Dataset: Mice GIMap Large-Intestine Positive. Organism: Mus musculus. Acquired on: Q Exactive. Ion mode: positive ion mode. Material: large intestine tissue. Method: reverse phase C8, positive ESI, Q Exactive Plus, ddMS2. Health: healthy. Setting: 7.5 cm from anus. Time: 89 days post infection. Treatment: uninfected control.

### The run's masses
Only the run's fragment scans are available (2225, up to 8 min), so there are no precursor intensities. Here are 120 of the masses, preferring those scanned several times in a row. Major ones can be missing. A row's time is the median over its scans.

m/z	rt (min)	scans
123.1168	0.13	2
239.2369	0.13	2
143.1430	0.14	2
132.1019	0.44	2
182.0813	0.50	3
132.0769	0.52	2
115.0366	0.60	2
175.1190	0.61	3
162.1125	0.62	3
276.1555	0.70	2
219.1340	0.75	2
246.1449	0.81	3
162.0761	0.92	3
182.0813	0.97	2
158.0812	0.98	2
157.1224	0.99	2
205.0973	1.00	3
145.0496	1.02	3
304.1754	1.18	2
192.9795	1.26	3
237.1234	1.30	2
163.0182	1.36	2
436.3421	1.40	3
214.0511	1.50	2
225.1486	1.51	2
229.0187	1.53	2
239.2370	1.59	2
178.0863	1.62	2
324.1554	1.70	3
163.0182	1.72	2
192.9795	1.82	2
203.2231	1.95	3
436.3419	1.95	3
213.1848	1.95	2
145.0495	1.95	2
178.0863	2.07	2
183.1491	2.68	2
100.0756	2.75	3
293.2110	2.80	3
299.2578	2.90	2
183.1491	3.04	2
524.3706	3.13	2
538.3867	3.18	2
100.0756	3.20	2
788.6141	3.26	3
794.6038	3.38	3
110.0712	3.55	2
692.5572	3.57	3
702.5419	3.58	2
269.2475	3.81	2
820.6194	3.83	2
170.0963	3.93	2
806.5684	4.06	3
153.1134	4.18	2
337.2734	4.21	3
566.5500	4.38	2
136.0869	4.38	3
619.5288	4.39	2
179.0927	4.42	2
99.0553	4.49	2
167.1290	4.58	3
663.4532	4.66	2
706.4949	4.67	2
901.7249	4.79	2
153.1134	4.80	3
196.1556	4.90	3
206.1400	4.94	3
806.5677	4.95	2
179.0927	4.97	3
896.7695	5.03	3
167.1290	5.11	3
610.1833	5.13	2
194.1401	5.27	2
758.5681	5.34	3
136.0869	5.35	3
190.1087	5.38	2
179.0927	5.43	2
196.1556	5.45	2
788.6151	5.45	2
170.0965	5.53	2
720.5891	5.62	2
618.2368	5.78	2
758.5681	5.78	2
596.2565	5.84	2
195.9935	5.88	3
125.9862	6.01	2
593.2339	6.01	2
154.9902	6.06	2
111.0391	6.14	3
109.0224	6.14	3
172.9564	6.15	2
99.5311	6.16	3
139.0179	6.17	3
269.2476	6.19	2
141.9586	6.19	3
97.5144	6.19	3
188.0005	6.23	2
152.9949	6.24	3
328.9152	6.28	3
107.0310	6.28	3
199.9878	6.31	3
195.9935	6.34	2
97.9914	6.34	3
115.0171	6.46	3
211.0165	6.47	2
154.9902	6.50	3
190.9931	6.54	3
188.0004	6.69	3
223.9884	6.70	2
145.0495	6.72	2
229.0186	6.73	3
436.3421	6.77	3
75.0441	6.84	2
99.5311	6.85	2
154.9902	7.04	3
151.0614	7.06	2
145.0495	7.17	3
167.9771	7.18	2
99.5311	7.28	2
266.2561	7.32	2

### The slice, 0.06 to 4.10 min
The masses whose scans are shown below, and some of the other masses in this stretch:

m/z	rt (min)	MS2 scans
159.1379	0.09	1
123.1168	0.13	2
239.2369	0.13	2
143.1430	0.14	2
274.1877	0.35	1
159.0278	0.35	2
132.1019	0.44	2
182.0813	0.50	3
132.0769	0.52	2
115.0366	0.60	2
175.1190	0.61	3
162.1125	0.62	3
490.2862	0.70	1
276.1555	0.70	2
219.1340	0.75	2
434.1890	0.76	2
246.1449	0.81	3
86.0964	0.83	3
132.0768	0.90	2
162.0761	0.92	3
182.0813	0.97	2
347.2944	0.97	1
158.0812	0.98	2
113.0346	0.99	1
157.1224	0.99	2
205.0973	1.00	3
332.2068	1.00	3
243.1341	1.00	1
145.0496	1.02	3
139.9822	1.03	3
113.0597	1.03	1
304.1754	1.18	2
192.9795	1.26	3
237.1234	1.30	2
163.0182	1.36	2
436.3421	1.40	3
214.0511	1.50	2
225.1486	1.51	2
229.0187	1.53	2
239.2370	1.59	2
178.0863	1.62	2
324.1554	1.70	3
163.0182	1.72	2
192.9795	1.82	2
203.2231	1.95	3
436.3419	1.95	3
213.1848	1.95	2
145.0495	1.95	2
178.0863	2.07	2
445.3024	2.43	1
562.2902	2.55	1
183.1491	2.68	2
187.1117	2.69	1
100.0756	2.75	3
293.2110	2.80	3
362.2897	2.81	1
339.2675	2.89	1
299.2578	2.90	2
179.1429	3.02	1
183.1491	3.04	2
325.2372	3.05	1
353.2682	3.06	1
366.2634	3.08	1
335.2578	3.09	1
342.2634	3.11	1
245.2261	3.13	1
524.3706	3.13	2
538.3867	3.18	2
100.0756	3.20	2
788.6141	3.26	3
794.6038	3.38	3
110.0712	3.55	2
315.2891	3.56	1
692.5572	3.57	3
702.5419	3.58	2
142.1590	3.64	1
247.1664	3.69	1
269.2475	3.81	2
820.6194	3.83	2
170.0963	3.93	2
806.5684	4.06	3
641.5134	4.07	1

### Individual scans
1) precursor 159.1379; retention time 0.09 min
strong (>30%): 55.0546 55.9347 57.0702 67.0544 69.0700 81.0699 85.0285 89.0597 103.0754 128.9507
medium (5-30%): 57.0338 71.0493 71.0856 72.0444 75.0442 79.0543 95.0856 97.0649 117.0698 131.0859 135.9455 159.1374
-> Ion C9H19O2+, likely [M+H]+ of C9H18O2; structure open. Likely class: Fatty Acyls.
Structure candidates for C9H18O2 [M+H]+, most likely first: 0.17 Perlargonic acid, CCCCCCCCC(=O)O | 0.14 7-methyloctanoic acid, CC(C)CCCCCC(=O)O | 0.07 6-methyloctanoic acid, CCC(C)CCCCC(=O)O | 0.05 4-Methyl-octanoic Acid, CCCCC(C)CCC(=O)O | 0.03 4-hydroxynon-2-en-1-ol, CCCCCC(O)C=CCO | 0.54 other
Assigned peaks: 55.0546 = C4H7+ (C5H12O2 lost) | 57.0338 = C3H5O+ (C6H14O lost) | 57.0702 = C4H9+ (C5H10O2 lost) | 67.0544 = C5H7+ | 69.0700 = C5H9+ (C4H10O2 lost) | 71.0493 = C4H7O+ (C5H12O lost) | 71.0856 = C5H11+ (C4H8O2 lost) | 75.0442 = C3H7O2+ (C6H12 lost) | 79.0543 = C6H7+ | 81.0699 = C6H9+ | 95.0856 = C7H11+ | 97.0649 = C6H9O+ | 103.0754 = C5H11O2+ (C4H8 lost) | 159.1374 = C9H19O2+ precursor

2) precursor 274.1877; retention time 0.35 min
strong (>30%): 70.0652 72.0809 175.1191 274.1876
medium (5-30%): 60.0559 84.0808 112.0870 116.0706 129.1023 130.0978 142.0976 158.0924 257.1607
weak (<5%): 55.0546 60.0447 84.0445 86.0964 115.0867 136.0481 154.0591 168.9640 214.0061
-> Ion C11H24N5O3+, likely [M+H]+ of C11H23N5O3; structure open. Likely class: Carboxylic acids and derivatives.
Structure candidates for C11H23N5O3 [M+H]+, most likely first: 0.06 Arg-Val, CC(C)C(NC(=O)C(N)CCCNC(=N)N)C(=O)O | 0.04 Valylarginine, CC(C)C(N)C(=O)NC(CCCNC(=N)N)C(=O)O | 0.90 other
Assigned peaks: 55.0546 = C4H7+ | 60.0447 = C2H6NO+ | 70.0652 = C4H8N+ | 72.0809 = C4H10N+ | 84.0445 = C4H6NO+ (C7H18N4O2 lost) | 84.0808 = C5H10N+ (C6H14N4O3 lost) | 86.0964 = C5H12N+ (C6H12N4O3 lost) | 112.0870 = C5H10N3+ (C6H14N2O3 lost) | 115.0867 = C5H11N2O+ (C6H13N3O2 lost) | 116.0706 = C5H10NO2+ (C6H14N4O lost) | 129.1023 = C6H13N2O+ (C5H11N3O2 lost) | 130.0978 = C5H12N3O+ (C6H12N2O2 lost) | 142.0976 = C6H12N3O+ (C5H12N2O2 lost) | 158.0924 = C6H12N3O2+ (C5H12N2O lost) | 175.1191 = C6H15N4O2+ (C5H9NO lost) | 257.1607 = C11H21N4O3+ (NH3 lost) | 274.1876 = C11H24N5O3+ precursor

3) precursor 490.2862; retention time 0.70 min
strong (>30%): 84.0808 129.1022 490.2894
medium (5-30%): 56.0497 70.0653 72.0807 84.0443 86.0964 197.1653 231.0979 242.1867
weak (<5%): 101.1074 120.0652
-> Composition C21H40N5O8+; not identified further.
Assigned peaks: 56.0497 = C3H6N+ | 70.0653 = C4H8N+ | 72.0807 = C4H10N+ | 84.0443 = C4H6NO+ | 84.0808 = C5H10N+ | 86.0964 = C5H12N+ | 101.1074 = C5H13N2+ | 120.0652 = C4H10NO3+ | 129.1022 = C6H13N2O+ | 197.1653 = C11H21N2O+ | 231.0979 = C9H15N2O5+ | 242.1867 = C12H24N3O2+ | 490.2894 = C21H40N5O8+ precursor

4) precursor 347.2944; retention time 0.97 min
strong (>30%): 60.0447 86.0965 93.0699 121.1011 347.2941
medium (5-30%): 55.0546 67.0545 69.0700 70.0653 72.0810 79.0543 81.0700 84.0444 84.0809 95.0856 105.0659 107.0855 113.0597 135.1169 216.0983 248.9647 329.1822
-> Low-mass fragments fit 135.1169 C10H15+, 121.1011 C9H13+, 113.0597 C6H9O2+, 107.0855 C8H11+, 105.0659 C3H9N2O2+, 95.0856 C7H11+, 93.0699 C7H9+, 86.0965 C5H12N+, 84.0809 C5H10N+, 84.0444 C4H6NO+, 81.0700 C6H9+, 79.0543 C6H7+, 72.0810 C4H10N+, 70.0653 C4H8N+, 69.0700 C5H9+, 67.0545 C5H7+, 60.0447 C2H6NO+, 55.0546 C4H7+. No formula scored well. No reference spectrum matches.

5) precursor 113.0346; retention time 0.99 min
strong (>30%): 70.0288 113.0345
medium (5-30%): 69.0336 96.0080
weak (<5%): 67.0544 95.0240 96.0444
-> Tentatively Uracil, O=c1cc[nH]c(=O)[nH]1 or a related isomer (C4H4N2O2, [M+H]+). Likely class: Diazines.
Structure candidates for C4H4N2O2 [M+H]+, most likely first: 0.44 Uracil, O=c1cc[nH]c(=O)[nH]1 | 0.56 other
Assigned peaks: 70.0288 = C3H4NO+ (HNCO lost) | 95.0240 = C4H3N2O+ (H2O lost) | 96.0080 = C4H2NO2+ (NH3 lost) | 113.0345 = C4H5N2O2+ precursor

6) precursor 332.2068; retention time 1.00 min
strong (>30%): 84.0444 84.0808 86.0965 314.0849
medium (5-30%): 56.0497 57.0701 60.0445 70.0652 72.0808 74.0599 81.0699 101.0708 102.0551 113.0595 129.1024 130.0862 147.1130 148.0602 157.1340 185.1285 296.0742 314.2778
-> Ion C16H30NO6+, likely [M+H]+ of C16H29NO6; structure open.
Structure candidates for C16H29NO6 [M+H]+, most likely first: 0.16 3-hydroxyundecanoyl glutamic acid, CCCCCCCCC(O)CC(=O)NC(CCC(=O)O)C(=O)O (in silico) | 0.84 other
Assigned peaks: 56.0497 = C3H6N+ | 57.0701 = C4H9+ | 60.0445 = C2H6NO+ | 70.0652 = C4H8N+ | 72.0808 = C4H10N+ | 74.0599 = C3H8NO+ | 81.0699 = C6H9+ | 84.0444 = C4H6NO+ | 84.0808 = C5H10N+ | 86.0965 = C5H12N+ | 102.0551 = C4H8NO2+ | 113.0595 = C6H9O2+ | 130.0862 = C6H12NO2+ | 148.0602 = C5H10NO4+ (C11H20O2 lost)

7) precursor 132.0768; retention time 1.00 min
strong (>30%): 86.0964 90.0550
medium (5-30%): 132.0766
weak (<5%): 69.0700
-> Composition C4H10N3O2+; not identified further. Much of the strong signal is not assigned to this ion.

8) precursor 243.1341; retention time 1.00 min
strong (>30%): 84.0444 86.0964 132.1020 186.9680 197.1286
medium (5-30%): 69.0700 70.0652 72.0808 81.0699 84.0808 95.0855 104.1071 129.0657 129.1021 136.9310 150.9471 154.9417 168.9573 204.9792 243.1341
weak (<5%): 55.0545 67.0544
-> Composition C11H19N2O4+; not identified further.
Assigned peaks: 55.0545 = C4H7+ (C7H12N2O4 lost) | 67.0544 = C5H7+ (C6H12N2O4 lost) | 69.0700 = C5H9+ (C6H10N2O4 lost) | 70.0652 = C4H8N+ (C7H11NO4 lost) | 72.0808 = C4H10N+ (C7H9NO4 lost) | 81.0699 = C6H9+ (C5H10N2O4 lost) | 84.0444 = C4H6NO+ (C7H13NO3 lost) | 84.0808 = C5H10N+ (C6H9NO4 lost) | 86.0964 = C5H12N+ (C6H7NO4 lost) | 95.0855 = C7H11+ (C4H8N2O4 lost) | 104.1071 = C5H14NO+ (C6H5NO3 lost) | 129.0657 = C5H9N2O2+ (C6H10O2 lost) | 129.1021 = C6H13N2O+ (C5H6O3 lost) | 132.1020 = C6H14NO2+ (C5H5NO2 lost) | 197.1286 = C10H17N2O2+ (CH2O2 lost) | 243.1341 = C11H19N2O4+ precursor

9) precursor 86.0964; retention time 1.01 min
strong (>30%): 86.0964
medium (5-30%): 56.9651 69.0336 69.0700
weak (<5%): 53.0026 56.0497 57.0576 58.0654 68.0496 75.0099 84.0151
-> Ion C5H12N+, likely [M+H]+ of C5H11N; structure open.

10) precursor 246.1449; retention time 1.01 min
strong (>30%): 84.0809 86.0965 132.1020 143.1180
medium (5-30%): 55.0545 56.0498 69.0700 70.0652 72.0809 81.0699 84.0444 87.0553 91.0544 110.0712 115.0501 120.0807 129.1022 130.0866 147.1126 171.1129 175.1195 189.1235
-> Tentatively Gly-Gly-Ile, CCC(C)C(NC(=O)CNC(=O)CN)C(=O)O or a related isomer (C10H19N3O4, [M+H]+). Likely class: Carboxylic acids and derivatives.
Assigned peaks: 55.0545 = C4H7+ (C6H13N3O4 lost) | 56.0498 = C3H6N+ (C7H14N2O4 lost) | 69.0700 = C5H9+ (C5H11N3O4 lost) | 70.0652 = C4H8N+ (C6H12N2O4 lost) | 72.0809 = C4H10N+ (C6H10N2O4 lost) | 81.0699 = C6H9+ (C4H11N3O4 lost) | 84.0444 = C4H6NO+ (C6H14N2O3 lost) | 84.0809 = C5H10N+ (C5H10N2O4 lost) | 86.0965 = C5H12N+ (C5H8N2O4 lost) | 87.0553 = C3H7N2O+ (C7H13NO3 lost) | 91.0544 = C7H7+ | 110.0712 = C5H8N3+ (C5H12O4 lost) | 115.0501 = C4H7N2O2+ (C6H13NO2 lost) | 120.0807 = C8H10N+ | 129.1022 = C6H13N2O+ (C4H7NO3 lost) | 130.0866 = C6H12NO2+ (C4H8N2O2 lost) | 132.1020 = C6H14NO2+ (C4H6N2O2 lost) | 143.1180 = C7H15N2O+ (C3H5NO3 lost) | 147.1126 = C6H15N2O2+ (C4H5NO2 lost) | 171.1129 = C8H15N2O2+ (C2H5NO2 lost) | 189.1235 = C8H17N2O3+ (C2H3NO lost)

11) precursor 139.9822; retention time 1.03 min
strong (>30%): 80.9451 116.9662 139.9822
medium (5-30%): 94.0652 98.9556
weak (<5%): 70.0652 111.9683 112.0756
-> Reads as inorganic or metal-containing ion.

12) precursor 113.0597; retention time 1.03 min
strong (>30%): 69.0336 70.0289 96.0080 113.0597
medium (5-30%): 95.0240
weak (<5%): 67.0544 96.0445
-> Ion C6H9O2+, likely [M+H]+ of C6H8O2; structure open.

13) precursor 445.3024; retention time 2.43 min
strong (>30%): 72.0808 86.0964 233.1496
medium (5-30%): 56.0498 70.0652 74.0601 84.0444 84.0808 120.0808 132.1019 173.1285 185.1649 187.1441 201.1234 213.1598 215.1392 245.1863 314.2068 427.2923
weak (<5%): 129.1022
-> Ion C21H41N4O6+, likely [M+H]+ of C21H40N4O6; structure open.
Assigned peaks: 56.0498 = C3H6N+ | 70.0652 = C4H8N+ | 72.0808 = C4H10N+ | 74.0601 = C3H8NO+ | 84.0444 = C4H6NO+ | 84.0808 = C5H10N+ | 86.0964 = C5H12N+ | 120.0808 = C8H10N+ | 129.1022 = C6H13N2O+ | 132.1019 = C6H14NO2+ | 173.1285 = C8H17N2O2+ | 185.1649 = C10H21N2O+ | 187.1441 = C9H19N2O2+ | 201.1234 = C9H17N2O3+ | 213.1598 = C11H21N2O2+ | 215.1392 = C10H19N2O3+ | 233.1496 = C10H21N2O4+ | 245.1863 = C12H25N2O3+ | 314.2068 = C15H28N3O4+ (C6H13NO2 lost) | 427.2923 = C21H39N4O5+ (H2O lost)

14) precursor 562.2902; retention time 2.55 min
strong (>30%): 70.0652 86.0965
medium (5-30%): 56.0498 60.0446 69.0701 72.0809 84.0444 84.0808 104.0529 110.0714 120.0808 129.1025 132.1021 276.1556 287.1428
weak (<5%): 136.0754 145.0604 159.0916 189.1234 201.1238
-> Composition C24H44N5O8S+; not identified further.
Assigned peaks: 56.0498 = C3H6N+ | 60.0446 = C2H6NO+ | 69.0701 = C5H9+ | 70.0652 = C4H8N+ | 72.0809 = C4H10N+ | 84.0444 = C4H6NO+ | 84.0808 = C5H10N+ | 86.0965 = C5H12N+ | 104.0529 = C4H10NS+ | 110.0714 = C5H8N3+ | 120.0808 = C8H10N+ | 129.1025 = C6H13N2O+ | 132.1021 = C6H14NO2+ | 136.0754 = C8H10NO+ | 145.0604 = C5H9N2O3+ | 159.0916 = C10H11N2+ | 189.1234 = C8H17N2O3+ | 201.1238 = C9H17N2O3+ | 276.1556 = C11H22N3O5+

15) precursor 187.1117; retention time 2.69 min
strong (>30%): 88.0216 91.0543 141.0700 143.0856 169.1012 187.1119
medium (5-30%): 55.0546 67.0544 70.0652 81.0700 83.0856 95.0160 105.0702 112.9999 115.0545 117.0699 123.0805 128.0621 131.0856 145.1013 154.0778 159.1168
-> Composition C13H15O+; not identified further.
Assigned peaks: 55.0546 = C4H7+ (C9H8O lost) | 67.0544 = C5H7+ (C8H8O lost) | 81.0700 = C6H9+ (C7H6O lost) | 83.0856 = C6H11+ (C7H4O lost) | 91.0543 = C7H7+ (C6H8O lost) | 105.0702 = C8H9+ (C5H6O lost) | 115.0545 = C9H7+ (C4H8O lost) | 117.0699 = C9H9+ (C4H6O lost) | 123.0805 = C8H11O+ (C5H4 lost) | 128.0621 = C10H8+• | 131.0856 = C10H11+ (C3H4O lost) | 141.0700 = C11H9+ (C2H6O lost) | 143.0856 = C11H11+ (C2H4O lost) | 145.1013 = C11H13+ (C2H2O lost) | 159.1168 = C12H15+ (CO lost) | 169.1012 = C13H13+ (H2O lost) | 187.1119 = C13H15O+ precursor

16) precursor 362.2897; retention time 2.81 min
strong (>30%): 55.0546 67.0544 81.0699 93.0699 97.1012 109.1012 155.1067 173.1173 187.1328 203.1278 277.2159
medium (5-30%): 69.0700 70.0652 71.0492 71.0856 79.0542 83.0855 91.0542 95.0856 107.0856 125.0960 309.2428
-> Composition C19H40NO5+; not identified further.
Assigned peaks: 55.0546 = C4H7+ | 67.0544 = C5H7+ | 69.0700 = C5H9+ | 71.0492 = C4H7O+ | 71.0856 = C5H11+ | 79.0542 = C6H7+ | 81.0699 = C6H9+ | 83.0855 = C6H11+ | 91.0542 = C7H7+ | 93.0699 = C7H9+ | 95.0856 = C7H11+ | 97.1012 = C7H13+ | 107.0856 = C8H11+ | 109.1012 = C8H13+ | 125.0960 = C8H13O+ | 155.1067 = C9H15O2+ | 173.1173 = C9H17O3+ (C10H23NO2 lost) | 187.1328 = C10H19O3+ (C9H21NO2 lost) | 203.1278 = C10H19O4+ (C9H21NO lost) | 277.2159 = C18H29O2+ | 309.2428 = C19H33O3+ (2 H2O + NH3 lost)

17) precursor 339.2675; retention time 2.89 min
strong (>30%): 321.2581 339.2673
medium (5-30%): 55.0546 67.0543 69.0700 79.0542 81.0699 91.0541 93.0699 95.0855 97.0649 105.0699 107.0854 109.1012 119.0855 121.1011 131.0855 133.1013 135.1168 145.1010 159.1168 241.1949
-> Best ion formula, uncertain: C24H35O+.
Assigned peaks: 55.0546 = C4H7+ | 67.0543 = C5H7+ | 69.0700 = C5H9+ | 79.0542 = C6H7+ | 81.0699 = C6H9+ | 91.0541 = C7H7+ | 93.0699 = C7H9+ | 95.0855 = C7H11+ | 97.0649 = C6H9O+ | 105.0699 = C8H9+ | 107.0854 = C8H11+ | 109.1012 = C8H13+ | 119.0855 = C9H11+ | 121.1011 = C9H13+ | 131.0855 = C10H11+ | 133.1013 = C10H13+ | 135.1168 = C10H15+ | 145.1010 = C11H13+ (C13H22O lost) | 159.1168 = C12H15+ (C12H20O lost) | 241.1949 = C18H25+ (C6H10O lost) | 321.2581 = C24H33+ (H2O lost) | 339.2673 = C24H35O+ precursor

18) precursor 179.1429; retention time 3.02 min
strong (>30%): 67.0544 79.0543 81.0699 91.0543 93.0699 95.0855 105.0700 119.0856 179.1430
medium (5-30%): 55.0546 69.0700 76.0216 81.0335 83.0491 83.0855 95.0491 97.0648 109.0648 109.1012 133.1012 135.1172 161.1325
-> Composition C12H19O+; not identified further.
Assigned peaks: 55.0546 = C4H7+ (C8H12O lost) | 67.0544 = C5H7+ (C7H12O lost) | 69.0700 = C5H9+ (C7H10O lost) | 79.0543 = C6H7+ (C6H12O lost) | 81.0335 = C5H5O+ (C7H14 lost) | 81.0699 = C6H9+ (C6H10O lost) | 83.0491 = C5H7O+ (C7H12 lost) | 83.0855 = C6H11+ (C6H8O lost) | 91.0543 = C7H7+ (C5H12O lost) | 93.0699 = C7H9+ (C5H10O lost) | 95.0491 = C6H7O+ (C6H12 lost) | 95.0855 = C7H11+ (C5H8O lost) | 97.0648 = C6H9O+ (C6H10 lost) | 105.0700 = C8H9+ (C4H10O lost) | 109.0648 = C7H9O+ (C5H10 lost) | 109.1012 = C8H13+ (C4H6O lost) | 119.0856 = C9H11+ (C3H8O lost) | 133.1012 = C10H13+ (C2H6O lost) | 135.1172 = C10H15+ (C2H4O lost) | 161.1325 = C12H17+ (H2O lost) | 179.1430 = C12H19O+ precursor

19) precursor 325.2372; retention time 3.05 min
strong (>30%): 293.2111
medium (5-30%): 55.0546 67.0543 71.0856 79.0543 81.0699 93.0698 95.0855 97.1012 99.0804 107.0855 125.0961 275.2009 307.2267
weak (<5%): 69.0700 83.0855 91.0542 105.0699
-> A weak lead: FA 18:3;O2 methyl ester, C19H32O4, [M+H]+.
Assigned peaks: 55.0546 = C4H7+ | 67.0543 = C5H7+ | 69.0700 = C5H9+ | 71.0856 = C5H11+ | 79.0543 = C6H7+ | 81.0699 = C6H9+ | 83.0855 = C6H11+ | 91.0542 = C7H7+ | 93.0698 = C7H9+ | 95.0855 = C7H11+ | 97.1012 = C7H13+ | 99.0804 = C6H11O+ | 105.0699 = C8H9+ | 107.0855 = C8H11+ | 125.0961 = C8H13O+ | 275.2009 = C18H27O2+ | 293.2111 = C18H29O3+ (CH4O lost) | 307.2267 = C19H31O3+ (H2O lost)

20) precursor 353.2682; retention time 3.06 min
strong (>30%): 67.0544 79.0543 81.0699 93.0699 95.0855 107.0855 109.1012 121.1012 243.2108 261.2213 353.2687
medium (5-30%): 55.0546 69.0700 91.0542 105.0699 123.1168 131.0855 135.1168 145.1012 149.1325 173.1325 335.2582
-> A weak lead: MG 18:3, C21H36O4, [M+H]+.
Assigned peaks: 55.0546 = C4H7+ | 67.0544 = C5H7+ | 69.0700 = C5H9+ | 79.0543 = C6H7+ | 81.0699 = C6H9+ | 91.0542 = C7H7+ | 93.0699 = C7H9+ | 95.0855 = C7H11+ | 105.0699 = C8H9+ | 107.0855 = C8H11+ | 109.1012 = C8H13+ | 121.1012 = C9H13+ | 123.1168 = C9H15+ | 131.0855 = C10H11+ | 135.1168 = C10H15+ | 145.1012 = C11H13+ | 149.1325 = C11H17+ | 173.1325 = C13H17+ | 243.2108 = C18H27+ | 261.2213 = C18H29O+ (C3H8O3 lost) | 335.2582 = C21H35O3+ (H2O lost) | 353.2687 = C21H37O4+ precursor

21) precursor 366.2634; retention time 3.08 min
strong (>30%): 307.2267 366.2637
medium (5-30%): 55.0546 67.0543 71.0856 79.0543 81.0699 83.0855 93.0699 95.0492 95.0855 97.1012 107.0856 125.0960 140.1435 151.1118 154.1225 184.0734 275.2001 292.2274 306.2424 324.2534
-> Composition C21H36NO4+; not identified further.
Assigned peaks: 55.0546 = C4H7+ | 67.0543 = C5H7+ | 71.0856 = C5H11+ | 79.0543 = C6H7+ | 81.0699 = C6H9+ | 83.0855 = C6H11+ | 93.0699 = C7H9+ | 95.0492 = C6H7O+ | 95.0855 = C7H11+ | 97.1012 = C7H13+ | 107.0856 = C8H11+ | 125.0960 = C8H13O+ | 140.1435 = C9H18N+ | 151.1118 = C10H15O+ | 154.1225 = C9H16NO+ | 275.2001 = C18H27O2+ (C3H9NO2 lost) | 292.2274 = C18H30NO2+ (C3H6O2 lost) | 306.2424 = C19H32NO2+ (C2H4O2 lost) | 307.2267 = C19H31O3+ (C2H5NO lost) | 324.2534 = C19H34NO3+ (C2H2O lost) | 366.2637 = C21H36NO4+ precursor

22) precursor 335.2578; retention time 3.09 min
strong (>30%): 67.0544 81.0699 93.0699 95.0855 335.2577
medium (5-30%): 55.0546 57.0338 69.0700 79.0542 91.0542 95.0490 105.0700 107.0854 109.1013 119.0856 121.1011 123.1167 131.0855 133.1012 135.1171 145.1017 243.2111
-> Comes out with scan 20, and the two masses fit one molecule, C21H36O4, as [M+H]+ there and [M+H-H2O]+ here. That would make the ion C21H35O3+.
Assigned peaks: 55.0546 = C4H7+ | 57.0338 = C3H5O+ | 67.0544 = C5H7+ | 69.0700 = C5H9+ | 79.0542 = C6H7+ | 81.0699 = C6H9+ | 91.0542 = C7H7+ | 93.0699 = C7H9+ | 95.0490 = C6H7O+ | 95.0855 = C7H11+ | 105.0700 = C8H9+ | 107.0854 = C8H11+ | 109.1013 = C8H13+ | 119.0856 = C9H11+ | 121.1011 = C9H13+ | 123.1167 = C9H15+ | 131.0855 = C10H11+ | 133.1012 = C10H13+ | 135.1171 = C10H15+ | 145.1017 = C11H13+ (C10H22O3 lost) | 243.2111 = C18H27+ (C3H8O3 lost) | 335.2577 = C21H35O3+ precursor

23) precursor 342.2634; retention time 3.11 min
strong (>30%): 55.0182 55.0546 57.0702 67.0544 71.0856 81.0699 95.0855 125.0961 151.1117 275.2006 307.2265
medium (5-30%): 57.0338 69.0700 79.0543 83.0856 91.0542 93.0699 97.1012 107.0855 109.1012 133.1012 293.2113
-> Appears at about the same time as scan 19, and together they fit one molecule, C19H32O4, as [M+H]+ there and [M+NH4]+ here. The ion is then C19H36NO4+.
Assigned peaks: 55.0182 = C3H3O+ | 55.0546 = C4H7+ | 57.0338 = C3H5O+ | 57.0702 = C4H9+ | 67.0544 = C5H7+ | 69.0700 = C5H9+ | 71.0856 = C5H11+ | 79.0543 = C6H7+ | 81.0699 = C6H9+ | 83.0856 = C6H11+ | 91.0542 = C7H7+ | 93.0699 = C7H9+ | 95.0855 = C7H11+ | 97.1012 = C7H13+ | 107.0855 = C8H11+ | 109.1012 = C8H13+ | 125.0961 = C8H13O+ | 133.1012 = C10H13+ | 151.1117 = C10H15O+ (C9H21NO3 lost) | 275.2006 = C18H27O2+ | 293.2113 = C18H29O3+ | 307.2265 = C19H31O3+ (H2O + NH3 lost)

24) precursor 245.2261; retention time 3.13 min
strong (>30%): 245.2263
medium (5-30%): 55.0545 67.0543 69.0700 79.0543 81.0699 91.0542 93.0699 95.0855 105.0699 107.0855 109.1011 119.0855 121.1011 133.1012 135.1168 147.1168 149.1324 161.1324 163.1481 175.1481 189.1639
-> Level 4: C18H29+.
Assigned peaks: 55.0545 = C4H7+ (C14H22 lost) | 67.0543 = C5H7+ (C13H22 lost) | 69.0700 = C5H9+ (C13H20 lost) | 79.0543 = C6H7+ (C12H22 lost) | 81.0699 = C6H9+ (C12H20 lost) | 91.0542 = C7H7+ (C11H22 lost) | 93.0699 = C7H9+ (C11H20 lost) | 95.0855 = C7H11+ (C11H18 lost) | 105.0699 = C8H9+ (C10H20 lost) | 107.0855 = C8H11+ (C10H18 lost) | 109.1011 = C8H13+ (C10H16 lost) | 119.0855 = C9H11+ (C9H18 lost) | 121.1011 = C9H13+ (C9H16 lost) | 133.1012 = C10H13+ (C8H16 lost) | 135.1168 = C10H15+ (C8H14 lost) | 147.1168 = C11H15+ (C7H14 lost) | 149.1324 = C11H17+ (C7H12 lost) | 161.1324 = C12H17+ (C6H12 lost) | 163.1481 = C12H19+ (C6H10 lost) | 175.1481 = C13H19+ (C5H10 lost) | 189.1639 = C14H21+ (C4H8 lost) | 245.2263 = C18H29+ precursor

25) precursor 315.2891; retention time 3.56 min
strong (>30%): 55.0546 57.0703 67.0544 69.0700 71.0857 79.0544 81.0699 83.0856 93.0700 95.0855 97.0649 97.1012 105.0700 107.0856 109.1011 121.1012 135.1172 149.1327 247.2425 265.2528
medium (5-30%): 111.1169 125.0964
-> Ion C19H39O3+, likely [M+H]+ of C19H38O3; structure open. Likely class: Fatty Acyls.
Structure candidates for C19H38O3 [M+H]+, most likely first: 0.05 methyl (9R)-9-hydroxyoctadecanoate, CCCCCCCCCC(O)CCCCCCCC(=O)OC | 0.04 methyl 11-hydroxyoctadecanoate, CCCCCCCC(O)CCCCCCCCCC(=O)OC | 0.04 methyl 10-hydroxyoctadecanoate, CCCCCCCCC(O)CCCCCCCCC(=O)OC | 0.04 methyl 8-hydroxyoctadecanoate, CCCCCCCCCCC(O)CCCCCCC(=O)OC | 0.83 other
Assigned peaks: 55.0546 = C4H7+ | 57.0703 = C4H9+ | 67.0544 = C5H7+ | 69.0700 = C5H9+ | 71.0857 = C5H11+ | 79.0544 = C6H7+ | 81.0699 = C6H9+ | 83.0856 = C6H11+ | 93.0700 = C7H9+ | 95.0855 = C7H11+ | 97.0649 = C6H9O+ | 97.1012 = C7H13+ | 105.0700 = C8H9+ | 107.0856 = C8H11+ | 109.1011 = C8H13+ | 111.1169 = C8H15+ | 121.1012 = C9H13+ | 125.0964 = C8H13O+ | 135.1172 = C10H15+ | 149.1327 = C11H17+ | 247.2425 = C18H31+ | 265.2528 = C18H33O+

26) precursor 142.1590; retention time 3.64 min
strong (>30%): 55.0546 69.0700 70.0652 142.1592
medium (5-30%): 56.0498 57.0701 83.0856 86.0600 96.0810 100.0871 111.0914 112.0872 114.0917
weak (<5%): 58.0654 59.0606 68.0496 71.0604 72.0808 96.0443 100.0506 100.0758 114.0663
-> Composition C9H20N+; not identified further.
Assigned peaks: 55.0546 = C4H7+ (C5H13N lost) | 56.0498 = C3H6N+ (C6H14 lost) | 57.0701 = C4H9+ (C5H11N lost) | 58.0654 = C3H8N+ (C6H12 lost) | 69.0700 = C5H9+ (C4H11N lost) | 70.0652 = C4H8N+ (C5H12 lost) | 72.0808 = C4H10N+ (C5H10 lost) | 83.0856 = C6H11+ (C3H9N lost) | 142.1592 = C9H20N+ precursor

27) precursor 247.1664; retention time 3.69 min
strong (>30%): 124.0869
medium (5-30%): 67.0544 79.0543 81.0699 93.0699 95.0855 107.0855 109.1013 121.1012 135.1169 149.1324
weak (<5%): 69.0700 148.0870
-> Composition C12H19N6+; not identified further.
Assigned peaks: 67.0544 = C5H7+ (C7H12N6 lost) | 69.0700 = C5H9+ (C7H10N6 lost) | 79.0543 = C6H7+ (C6H12N6 lost) | 81.0699 = C6H9+ (C6H10N6 lost) | 93.0699 = C7H9+ (C5H10N6 lost) | 95.0855 = C7H11+ (C5H8N6 lost) | 107.0855 = C8H11+ (C4H8N6 lost) | 109.1013 = C8H13+ (C4H6N6 lost) | 124.0869 = C6H10N3+ (C6H9N3 lost) | 148.0870 = C8H10N3+ (C4H9N3 lost)

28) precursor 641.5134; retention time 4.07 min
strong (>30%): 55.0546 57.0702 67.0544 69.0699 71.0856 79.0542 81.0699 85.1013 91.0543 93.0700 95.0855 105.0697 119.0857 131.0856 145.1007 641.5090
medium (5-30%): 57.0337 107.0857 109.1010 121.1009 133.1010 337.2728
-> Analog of DG 36:6; mass difference +28.0313, +C2H4. That gives C41H68O5 ([M+H]+). Reads as C2H4 more (chain two carbons longer, or two methyls). The scaffold is a hypothesis.
Assigned peaks: 55.0546 = C4H7+ | 57.0337 = C3H5O+ | 57.0702 = C4H9+ | 67.0544 = C5H7+ | 69.0699 = C5H9+ | 71.0856 = C5H11+ | 79.0542 = C6H7+ | 81.0699 = C6H9+ | 85.1013 = C6H13+ | 91.0543 = C7H7+ | 93.0700 = C7H9+ | 95.0855 = C7H11+ | 105.0697 = C8H9+ | 107.0857 = C8H11+ | 109.1010 = C8H13+ | 119.0857 = C9H11+ | 121.1009 = C9H13+ | 131.0856 = C10H11+ | 133.1010 = C10H13+ | 145.1007 = C11H13+ | 641.5090 = C41H69O5+ precursor

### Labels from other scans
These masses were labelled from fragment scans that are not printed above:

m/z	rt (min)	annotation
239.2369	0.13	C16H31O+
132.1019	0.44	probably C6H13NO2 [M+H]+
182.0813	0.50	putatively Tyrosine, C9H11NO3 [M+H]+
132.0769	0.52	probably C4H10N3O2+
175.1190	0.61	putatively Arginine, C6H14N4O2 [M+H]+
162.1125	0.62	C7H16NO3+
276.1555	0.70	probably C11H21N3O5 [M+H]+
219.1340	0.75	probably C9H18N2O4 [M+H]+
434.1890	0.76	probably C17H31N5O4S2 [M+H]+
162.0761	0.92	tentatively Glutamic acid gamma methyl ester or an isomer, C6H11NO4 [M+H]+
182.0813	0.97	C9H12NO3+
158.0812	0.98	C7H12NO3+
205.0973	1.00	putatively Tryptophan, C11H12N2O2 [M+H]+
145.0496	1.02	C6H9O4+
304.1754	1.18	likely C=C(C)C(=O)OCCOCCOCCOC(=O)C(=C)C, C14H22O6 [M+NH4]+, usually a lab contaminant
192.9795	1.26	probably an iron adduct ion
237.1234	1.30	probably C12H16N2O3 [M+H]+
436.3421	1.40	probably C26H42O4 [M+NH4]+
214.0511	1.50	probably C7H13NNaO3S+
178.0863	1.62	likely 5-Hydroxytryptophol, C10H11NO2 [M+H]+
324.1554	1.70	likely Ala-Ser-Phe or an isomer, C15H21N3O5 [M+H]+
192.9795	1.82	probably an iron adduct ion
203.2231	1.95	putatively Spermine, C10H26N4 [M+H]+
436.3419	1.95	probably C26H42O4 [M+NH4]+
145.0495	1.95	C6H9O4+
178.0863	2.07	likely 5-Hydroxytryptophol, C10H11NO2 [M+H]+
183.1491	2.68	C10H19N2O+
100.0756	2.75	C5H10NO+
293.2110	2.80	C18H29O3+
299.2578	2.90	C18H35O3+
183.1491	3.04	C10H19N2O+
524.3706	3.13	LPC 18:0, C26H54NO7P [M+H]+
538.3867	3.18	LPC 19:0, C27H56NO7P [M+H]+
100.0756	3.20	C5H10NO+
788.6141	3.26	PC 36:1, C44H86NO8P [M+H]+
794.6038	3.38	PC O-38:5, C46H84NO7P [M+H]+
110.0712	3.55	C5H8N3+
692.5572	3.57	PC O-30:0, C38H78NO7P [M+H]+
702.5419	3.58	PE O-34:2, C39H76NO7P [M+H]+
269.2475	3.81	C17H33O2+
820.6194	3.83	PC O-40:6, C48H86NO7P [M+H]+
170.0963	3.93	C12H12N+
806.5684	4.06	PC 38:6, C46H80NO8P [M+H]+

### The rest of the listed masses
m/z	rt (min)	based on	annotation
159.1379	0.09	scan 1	probably C9H18O2 [M+H]+
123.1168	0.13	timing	probably [M+H-2H2O]+ of the molecule that gives 159.1379 (C9H18O2)
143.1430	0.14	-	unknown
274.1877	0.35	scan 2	probably C11H23N5O3 [M+H]+
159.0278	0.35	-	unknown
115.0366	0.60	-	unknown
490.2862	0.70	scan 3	C21H40N5O8+
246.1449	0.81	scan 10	tentatively Gly-Gly-Ile or an isomer, C10H19N3O4 [M+H]+
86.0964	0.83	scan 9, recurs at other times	probably C5H11N [M+H]+ (perhaps background, or a peak's tail)
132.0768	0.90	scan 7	probably C4H10N3O2+ (the spectrum may be mixed)
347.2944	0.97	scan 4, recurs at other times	unknown (perhaps background, or a peak's tail)
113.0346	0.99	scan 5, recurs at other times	tentatively Uracil or an isomer, C4H4N2O2 [M+H]+ (perhaps background, or a peak's tail)
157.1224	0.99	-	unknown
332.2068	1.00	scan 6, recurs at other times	probably C16H29NO6 [M+H]+ (perhaps background, or a peak's tail)
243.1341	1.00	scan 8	C11H19N2O4+
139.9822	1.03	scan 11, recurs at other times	probably an inorganic or metal-containing ion (perhaps background, or a peak's tail)
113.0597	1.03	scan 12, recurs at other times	probably C6H8O2 [M+H]+ (perhaps background, or a peak's tail)
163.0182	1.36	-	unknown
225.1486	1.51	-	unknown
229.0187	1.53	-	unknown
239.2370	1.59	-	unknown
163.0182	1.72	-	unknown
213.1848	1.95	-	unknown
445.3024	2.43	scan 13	probably C21H40N4O6 [M+H]+
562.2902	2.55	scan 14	C24H44N5O8S+
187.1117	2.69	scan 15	C13H15O+
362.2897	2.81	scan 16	C19H40NO5+
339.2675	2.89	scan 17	tentatively C24H35O+
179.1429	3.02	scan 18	C12H19O+
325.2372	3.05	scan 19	tentatively FA 18:3;O2 methyl ester, C19H32O4 [M+H]+
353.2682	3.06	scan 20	tentatively MG 18:3, C21H36O4 [M+H]+
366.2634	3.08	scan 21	C21H36NO4+
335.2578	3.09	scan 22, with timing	probably [M+H-H2O]+ of the molecule that gives 353.2682 (tentatively MG 18:3)
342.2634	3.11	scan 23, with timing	probably [M+NH4]+ of the molecule that gives 325.2372 (tentatively FA 18:3;O2 methyl ester)
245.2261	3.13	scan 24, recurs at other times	C18H29+ (perhaps background, or a peak's tail)
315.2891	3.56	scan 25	probably C19H38O3 [M+H]+
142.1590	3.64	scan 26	C9H20N+
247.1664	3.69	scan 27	C12H19N6+
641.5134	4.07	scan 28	probably C41H68O5 [M+H]+

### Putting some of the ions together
- At 0.09 min, 2 masses probably come from one molecule, C9H18O2: 159.1379 [M+H]+ and 123.1168 [M+H-2H2O]+.
- At 3.05 min, 2 masses probably come from one molecule, tentatively FA 18:3;O2 methyl ester (C19H32O4): 325.2372 [M+H]+ and 342.2634 [M+NH4]+.
- At 3.06 min, 2 masses probably come from one molecule, tentatively MG 18:3 (C21H36O4): 353.2682 [M+H]+ and 335.2578 [M+H-H2O]+.